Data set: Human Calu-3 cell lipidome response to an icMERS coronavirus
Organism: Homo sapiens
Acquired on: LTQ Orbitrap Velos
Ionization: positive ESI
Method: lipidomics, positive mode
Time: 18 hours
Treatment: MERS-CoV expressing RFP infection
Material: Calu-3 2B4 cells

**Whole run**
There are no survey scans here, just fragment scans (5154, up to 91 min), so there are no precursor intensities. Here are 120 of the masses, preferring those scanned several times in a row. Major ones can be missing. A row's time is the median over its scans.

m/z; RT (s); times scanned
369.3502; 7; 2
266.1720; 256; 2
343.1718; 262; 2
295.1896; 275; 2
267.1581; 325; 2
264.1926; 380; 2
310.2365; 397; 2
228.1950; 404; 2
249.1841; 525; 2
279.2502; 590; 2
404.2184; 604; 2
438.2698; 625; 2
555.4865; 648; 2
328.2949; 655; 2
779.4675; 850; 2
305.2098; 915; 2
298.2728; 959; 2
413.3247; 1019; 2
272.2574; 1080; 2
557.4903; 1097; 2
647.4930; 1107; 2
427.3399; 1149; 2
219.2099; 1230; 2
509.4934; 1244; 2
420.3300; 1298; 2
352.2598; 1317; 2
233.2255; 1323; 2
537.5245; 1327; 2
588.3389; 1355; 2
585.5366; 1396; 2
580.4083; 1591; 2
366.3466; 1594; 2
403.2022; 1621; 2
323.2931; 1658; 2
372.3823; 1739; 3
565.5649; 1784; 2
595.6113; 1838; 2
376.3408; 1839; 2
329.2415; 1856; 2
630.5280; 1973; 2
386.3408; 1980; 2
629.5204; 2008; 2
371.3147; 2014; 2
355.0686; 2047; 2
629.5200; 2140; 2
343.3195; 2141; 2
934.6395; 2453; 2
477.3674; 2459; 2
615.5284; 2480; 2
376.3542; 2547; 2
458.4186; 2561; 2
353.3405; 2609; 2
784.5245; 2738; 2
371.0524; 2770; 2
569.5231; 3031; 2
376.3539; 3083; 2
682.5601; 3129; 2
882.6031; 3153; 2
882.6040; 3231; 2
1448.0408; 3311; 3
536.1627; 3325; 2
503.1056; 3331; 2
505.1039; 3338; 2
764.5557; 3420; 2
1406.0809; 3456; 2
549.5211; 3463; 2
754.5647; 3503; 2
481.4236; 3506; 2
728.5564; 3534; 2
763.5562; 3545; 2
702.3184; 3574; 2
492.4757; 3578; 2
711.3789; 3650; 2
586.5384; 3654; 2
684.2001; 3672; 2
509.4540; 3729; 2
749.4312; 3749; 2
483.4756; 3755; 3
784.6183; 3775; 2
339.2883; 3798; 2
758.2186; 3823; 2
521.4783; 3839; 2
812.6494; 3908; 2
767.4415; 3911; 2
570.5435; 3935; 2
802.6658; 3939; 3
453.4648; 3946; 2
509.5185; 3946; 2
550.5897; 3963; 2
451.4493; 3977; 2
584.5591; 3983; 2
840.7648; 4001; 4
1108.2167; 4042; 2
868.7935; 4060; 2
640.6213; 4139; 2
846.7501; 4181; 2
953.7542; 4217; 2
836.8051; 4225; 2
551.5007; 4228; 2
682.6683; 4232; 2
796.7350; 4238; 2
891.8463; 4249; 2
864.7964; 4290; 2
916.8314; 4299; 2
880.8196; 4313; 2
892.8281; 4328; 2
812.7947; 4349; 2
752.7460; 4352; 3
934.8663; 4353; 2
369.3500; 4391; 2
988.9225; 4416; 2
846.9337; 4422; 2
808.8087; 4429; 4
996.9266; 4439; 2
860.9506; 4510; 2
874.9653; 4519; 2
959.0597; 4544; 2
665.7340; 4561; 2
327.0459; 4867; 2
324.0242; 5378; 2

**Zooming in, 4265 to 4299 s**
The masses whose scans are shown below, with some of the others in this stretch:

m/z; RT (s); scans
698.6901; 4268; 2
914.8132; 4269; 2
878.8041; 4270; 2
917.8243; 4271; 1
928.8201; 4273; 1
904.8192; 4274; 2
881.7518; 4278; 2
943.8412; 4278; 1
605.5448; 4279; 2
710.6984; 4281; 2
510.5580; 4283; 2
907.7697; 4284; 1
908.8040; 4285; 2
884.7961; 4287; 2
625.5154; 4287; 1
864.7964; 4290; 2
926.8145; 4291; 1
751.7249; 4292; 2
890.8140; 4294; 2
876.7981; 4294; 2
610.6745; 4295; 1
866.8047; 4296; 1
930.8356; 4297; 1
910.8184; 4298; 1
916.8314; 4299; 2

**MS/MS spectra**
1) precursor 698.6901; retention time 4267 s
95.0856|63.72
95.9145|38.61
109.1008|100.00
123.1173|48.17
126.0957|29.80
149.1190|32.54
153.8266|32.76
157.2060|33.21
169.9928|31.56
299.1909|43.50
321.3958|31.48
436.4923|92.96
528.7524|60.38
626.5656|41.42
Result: Tentative composition C44H90NO4+. The selected precursor is its M+2 isotope peak.

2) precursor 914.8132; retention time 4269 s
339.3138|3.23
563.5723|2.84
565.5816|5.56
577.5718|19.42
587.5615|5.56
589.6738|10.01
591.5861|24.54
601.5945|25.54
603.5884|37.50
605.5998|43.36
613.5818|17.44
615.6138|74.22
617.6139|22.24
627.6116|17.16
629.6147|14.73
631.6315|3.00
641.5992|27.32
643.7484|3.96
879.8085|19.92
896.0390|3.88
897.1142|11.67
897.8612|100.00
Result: Tentative composition C58H108NO6+.

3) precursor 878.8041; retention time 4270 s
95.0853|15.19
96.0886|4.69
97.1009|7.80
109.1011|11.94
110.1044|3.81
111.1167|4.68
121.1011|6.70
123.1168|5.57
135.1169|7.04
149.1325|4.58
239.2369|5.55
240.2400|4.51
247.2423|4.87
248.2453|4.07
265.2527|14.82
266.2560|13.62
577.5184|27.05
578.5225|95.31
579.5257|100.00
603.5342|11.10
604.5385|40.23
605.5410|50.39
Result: By mass alone: 135.1169 C10H15+, 123.1168 C9H15+, 121.1011 C9H13+, 109.1011 C8H13+, 97.1009 C7H13+, 95.0853 C7H11+.

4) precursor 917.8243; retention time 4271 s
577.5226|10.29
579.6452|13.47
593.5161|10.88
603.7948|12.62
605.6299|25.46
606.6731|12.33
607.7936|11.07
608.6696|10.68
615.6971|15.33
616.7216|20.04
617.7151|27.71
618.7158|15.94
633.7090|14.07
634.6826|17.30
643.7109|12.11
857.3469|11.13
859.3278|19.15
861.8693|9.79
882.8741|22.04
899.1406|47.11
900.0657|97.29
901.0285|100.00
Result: Tentative composition C57H109N2O6+. A better scan would help confirm this.

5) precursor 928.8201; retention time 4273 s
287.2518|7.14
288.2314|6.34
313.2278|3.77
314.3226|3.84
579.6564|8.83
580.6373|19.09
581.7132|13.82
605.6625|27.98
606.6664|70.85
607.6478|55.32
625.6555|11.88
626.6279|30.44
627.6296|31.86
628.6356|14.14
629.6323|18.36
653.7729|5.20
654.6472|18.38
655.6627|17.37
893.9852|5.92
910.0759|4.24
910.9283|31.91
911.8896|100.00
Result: Ion formula C59H108NO6+; adduct and structure open. The selected precursor is its M+2 isotope peak.

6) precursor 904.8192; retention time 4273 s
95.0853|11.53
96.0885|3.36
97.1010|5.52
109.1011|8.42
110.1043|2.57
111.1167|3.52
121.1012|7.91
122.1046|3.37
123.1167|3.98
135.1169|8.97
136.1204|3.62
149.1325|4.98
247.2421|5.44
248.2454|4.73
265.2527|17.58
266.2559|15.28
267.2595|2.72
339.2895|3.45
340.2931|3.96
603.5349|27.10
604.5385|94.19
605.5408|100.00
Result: Tentative composition C57H108NO6+. The selected precursor is its M+2 isotope peak. Confidence 0.51.

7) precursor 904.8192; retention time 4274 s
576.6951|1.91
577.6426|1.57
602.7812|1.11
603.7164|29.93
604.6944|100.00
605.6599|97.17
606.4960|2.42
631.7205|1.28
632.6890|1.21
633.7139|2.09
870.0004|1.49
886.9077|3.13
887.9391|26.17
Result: Ion formula C57H108NO6+; adduct and structure open. The selected precursor is its M+2 isotope peak.

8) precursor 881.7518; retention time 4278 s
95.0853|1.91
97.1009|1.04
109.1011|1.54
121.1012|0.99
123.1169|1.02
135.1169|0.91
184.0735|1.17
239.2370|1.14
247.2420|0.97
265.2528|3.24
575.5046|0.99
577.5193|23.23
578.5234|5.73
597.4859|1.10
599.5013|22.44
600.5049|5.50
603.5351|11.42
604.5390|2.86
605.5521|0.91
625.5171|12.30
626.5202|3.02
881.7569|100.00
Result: C55H102NaO6+; most likely C55H102O6 as [M+Na]+. No structure assigned. Confidence 0.95. Likely class: Glycerolipids.
Peaks: 95.0853 = C7H11+ | 97.1009 = C7H13+ | 109.1011 = C8H13+ | 121.1012 = C9H13+ | 123.1169 = C9H15+ | 239.2370 = C16H31O+ | 247.2420 = C18H31+ | 265.2528 = C18H33O+ | 575.5046 = C37H67O4+ | 597.4859 = C37H66NaO4+ | 625.5171 = C39H70NaO4+ | 881.7569 = precursor

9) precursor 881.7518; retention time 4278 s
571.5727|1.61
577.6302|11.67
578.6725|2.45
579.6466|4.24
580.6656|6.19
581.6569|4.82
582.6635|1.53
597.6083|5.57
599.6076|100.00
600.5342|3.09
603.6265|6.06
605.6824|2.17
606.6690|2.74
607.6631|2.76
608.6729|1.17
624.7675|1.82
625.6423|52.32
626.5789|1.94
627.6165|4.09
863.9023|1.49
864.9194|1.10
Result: C55H102NaO6+; most likely C55H102O6 as [M+Na]+. No structure assigned. Confidence 0.90. Likely class: Glycerolipids. A better scan would help confirm this.
Peaks: 577.6302 = C40H81O+ | 579.6466 = C40H83O+ | 599.6076 = C40H80NaO+

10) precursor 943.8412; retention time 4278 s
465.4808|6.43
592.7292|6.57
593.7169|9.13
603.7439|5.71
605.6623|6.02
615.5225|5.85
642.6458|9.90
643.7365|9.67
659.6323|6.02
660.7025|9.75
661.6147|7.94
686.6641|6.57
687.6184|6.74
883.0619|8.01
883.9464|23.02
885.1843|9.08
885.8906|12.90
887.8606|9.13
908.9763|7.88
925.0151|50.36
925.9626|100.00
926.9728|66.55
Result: Tentative composition C59H111N2O6+. Another ion of the same compound would help confirm this. Much of the strong signal is not assigned to this ion.

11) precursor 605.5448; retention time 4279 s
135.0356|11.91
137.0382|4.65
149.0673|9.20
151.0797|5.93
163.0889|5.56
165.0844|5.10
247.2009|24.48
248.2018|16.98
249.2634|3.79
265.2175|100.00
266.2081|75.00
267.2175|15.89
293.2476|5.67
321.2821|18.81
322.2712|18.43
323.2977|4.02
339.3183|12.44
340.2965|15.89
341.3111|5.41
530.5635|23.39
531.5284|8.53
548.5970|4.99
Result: Tentative composition C39H73O4+. A better scan would help confirm this.

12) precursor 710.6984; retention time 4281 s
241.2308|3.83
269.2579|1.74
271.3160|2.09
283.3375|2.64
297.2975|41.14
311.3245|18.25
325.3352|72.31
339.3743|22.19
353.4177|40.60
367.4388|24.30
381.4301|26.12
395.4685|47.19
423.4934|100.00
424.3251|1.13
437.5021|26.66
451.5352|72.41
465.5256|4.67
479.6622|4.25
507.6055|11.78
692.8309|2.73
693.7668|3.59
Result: Tentative composition C45H92NO4+.

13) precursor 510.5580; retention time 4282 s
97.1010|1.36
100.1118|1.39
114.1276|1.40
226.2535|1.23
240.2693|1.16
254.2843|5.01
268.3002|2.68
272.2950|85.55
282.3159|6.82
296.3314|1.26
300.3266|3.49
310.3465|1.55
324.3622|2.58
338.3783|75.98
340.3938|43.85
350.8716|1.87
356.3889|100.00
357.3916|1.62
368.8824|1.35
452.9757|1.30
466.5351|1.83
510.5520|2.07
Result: C34H72NO+; most likely C34H72NO as [M]+. No structure assigned. Confidence 0.76.
Candidates for C34H72NO [M]+, with the chance of each: CCCCCCCCCCCCCCCCC[N+](CCO)(CCCC)CCCCCCCCCCC (in silico), p=14% | not listed, p=86%
Peaks: 254.2843 = C17H36N+ | 272.2950 = C17H38NO+ | 282.3159 = C19H40N+ | 338.3783 = C23H48N+ | 340.3938 = C23H50N+ | 356.3889 = C23H50NO+

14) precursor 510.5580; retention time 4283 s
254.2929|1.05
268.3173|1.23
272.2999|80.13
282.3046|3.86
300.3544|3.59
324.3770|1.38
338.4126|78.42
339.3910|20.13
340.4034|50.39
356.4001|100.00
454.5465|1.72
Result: Ion formula C34H72NO+; adduct and structure open. A better scan would help confirm this. Much of the strong signal is not assigned to this ion.

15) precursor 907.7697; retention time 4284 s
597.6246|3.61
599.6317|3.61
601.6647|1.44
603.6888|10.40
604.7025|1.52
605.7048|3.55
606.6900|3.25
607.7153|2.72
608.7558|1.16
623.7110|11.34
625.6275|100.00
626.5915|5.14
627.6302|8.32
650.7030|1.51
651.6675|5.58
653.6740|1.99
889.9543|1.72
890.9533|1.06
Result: Tentative composition C57H104NaO6+. Confidence 0.60.
Peaks: 651.6675 = C43H87O3+

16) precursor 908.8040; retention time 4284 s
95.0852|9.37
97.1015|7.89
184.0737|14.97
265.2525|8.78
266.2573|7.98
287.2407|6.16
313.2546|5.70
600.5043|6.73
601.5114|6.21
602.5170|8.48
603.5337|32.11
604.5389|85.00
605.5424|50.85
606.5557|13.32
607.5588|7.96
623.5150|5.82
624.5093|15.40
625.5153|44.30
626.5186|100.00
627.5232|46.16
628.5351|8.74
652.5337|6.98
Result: By mass alone: 97.1015 C7H13+, 95.0852 C7H11+.

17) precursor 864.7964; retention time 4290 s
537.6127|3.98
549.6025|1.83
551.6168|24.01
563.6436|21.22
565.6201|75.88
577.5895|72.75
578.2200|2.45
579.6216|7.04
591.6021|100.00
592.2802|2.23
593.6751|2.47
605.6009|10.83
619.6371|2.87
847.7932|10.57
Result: Tentative composition C54H106NO6+. A better scan would help confirm this.

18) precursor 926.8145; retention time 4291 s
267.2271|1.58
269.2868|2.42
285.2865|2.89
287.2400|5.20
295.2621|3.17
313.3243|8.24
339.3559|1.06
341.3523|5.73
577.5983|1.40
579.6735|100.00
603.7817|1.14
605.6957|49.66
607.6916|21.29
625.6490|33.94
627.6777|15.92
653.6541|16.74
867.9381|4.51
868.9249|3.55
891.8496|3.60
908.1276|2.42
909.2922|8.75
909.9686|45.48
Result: Tentative composition C59H108NO6+.

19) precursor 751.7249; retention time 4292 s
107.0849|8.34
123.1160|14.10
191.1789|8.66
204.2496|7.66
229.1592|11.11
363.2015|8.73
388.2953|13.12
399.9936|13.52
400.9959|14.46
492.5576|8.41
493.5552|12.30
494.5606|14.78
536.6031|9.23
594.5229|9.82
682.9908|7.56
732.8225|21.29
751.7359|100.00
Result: Tentative composition C47H95N2O4+. Another ion of the same compound would help confirm this.

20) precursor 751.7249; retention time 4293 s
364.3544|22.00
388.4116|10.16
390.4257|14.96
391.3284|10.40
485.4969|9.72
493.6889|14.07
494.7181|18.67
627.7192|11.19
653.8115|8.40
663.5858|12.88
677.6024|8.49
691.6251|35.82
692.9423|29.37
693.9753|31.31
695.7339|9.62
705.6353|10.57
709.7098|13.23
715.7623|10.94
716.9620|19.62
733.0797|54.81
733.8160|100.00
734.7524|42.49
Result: Tentative composition C47H95N2O4+. Another ion of the same compound would help confirm this.

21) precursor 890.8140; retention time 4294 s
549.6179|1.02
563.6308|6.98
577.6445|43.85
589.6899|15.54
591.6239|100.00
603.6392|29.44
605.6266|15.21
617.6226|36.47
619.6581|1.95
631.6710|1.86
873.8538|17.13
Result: Tentative composition C56H108NO6+.

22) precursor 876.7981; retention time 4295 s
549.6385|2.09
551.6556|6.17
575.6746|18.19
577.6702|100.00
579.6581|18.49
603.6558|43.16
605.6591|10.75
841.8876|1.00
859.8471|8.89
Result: Tentative composition C55H106NO6+. A better scan would help confirm this.

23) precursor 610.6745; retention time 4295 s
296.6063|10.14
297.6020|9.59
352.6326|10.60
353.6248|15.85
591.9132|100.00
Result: Likely inorganic or metal-containing ion. A better scan would help confirm this. Confidence 0.78.

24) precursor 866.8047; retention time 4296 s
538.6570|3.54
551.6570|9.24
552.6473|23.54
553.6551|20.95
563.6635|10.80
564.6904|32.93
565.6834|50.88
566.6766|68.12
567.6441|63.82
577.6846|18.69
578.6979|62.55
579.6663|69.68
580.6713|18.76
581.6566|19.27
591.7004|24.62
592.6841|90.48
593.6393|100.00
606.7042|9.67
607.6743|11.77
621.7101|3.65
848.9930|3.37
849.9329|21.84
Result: Tentative composition C54H106NO6+. The selected precursor is its M+2 isotope peak.

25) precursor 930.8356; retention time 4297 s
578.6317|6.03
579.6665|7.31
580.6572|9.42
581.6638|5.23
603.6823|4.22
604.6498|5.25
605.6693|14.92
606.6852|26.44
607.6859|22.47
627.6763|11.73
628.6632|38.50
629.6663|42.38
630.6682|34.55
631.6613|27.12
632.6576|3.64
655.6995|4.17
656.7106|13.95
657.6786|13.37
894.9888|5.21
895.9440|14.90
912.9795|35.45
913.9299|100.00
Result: Ion formula C59H110NO6+; adduct and structure open. The selected precursor is its M+2 isotope peak.

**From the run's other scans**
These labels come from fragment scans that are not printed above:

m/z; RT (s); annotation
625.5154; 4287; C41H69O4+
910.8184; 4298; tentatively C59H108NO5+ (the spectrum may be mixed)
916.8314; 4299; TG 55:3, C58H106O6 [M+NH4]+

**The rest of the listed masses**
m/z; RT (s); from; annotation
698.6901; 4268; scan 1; perhaps an isotope peak of C44H90NO4+
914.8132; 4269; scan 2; tentatively C58H108NO6+
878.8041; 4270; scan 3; unknown
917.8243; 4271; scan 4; tentatively C57H109N2O6+
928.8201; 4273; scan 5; perhaps an isotope peak of C59H108NO6+
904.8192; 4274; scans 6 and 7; perhaps an isotope peak of C57H108NO6+
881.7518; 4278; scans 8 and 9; probably C55H102O6 [M+Na]+
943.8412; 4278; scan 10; tentatively C59H111N2O6+ (the spectrum may be mixed)
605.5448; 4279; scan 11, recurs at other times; tentatively C39H73O4+ (perhaps background, or a peak's tail)
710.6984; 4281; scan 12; tentatively C45H92NO4+
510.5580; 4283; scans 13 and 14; probably C34H72NO [M]+
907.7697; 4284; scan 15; tentatively C57H104NaO6+
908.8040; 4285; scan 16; unknown
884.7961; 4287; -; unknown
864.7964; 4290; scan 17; tentatively C54H106NO6+
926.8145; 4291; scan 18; tentatively C59H108NO6+
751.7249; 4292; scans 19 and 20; tentatively C47H95N2O4+
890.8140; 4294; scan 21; tentatively C56H108NO6+
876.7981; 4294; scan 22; tentatively C55H106NO6+
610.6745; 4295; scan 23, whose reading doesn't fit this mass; unknown
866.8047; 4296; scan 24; perhaps an isotope peak of C54H106NO6+
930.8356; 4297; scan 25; perhaps an isotope peak of C59H110NO6+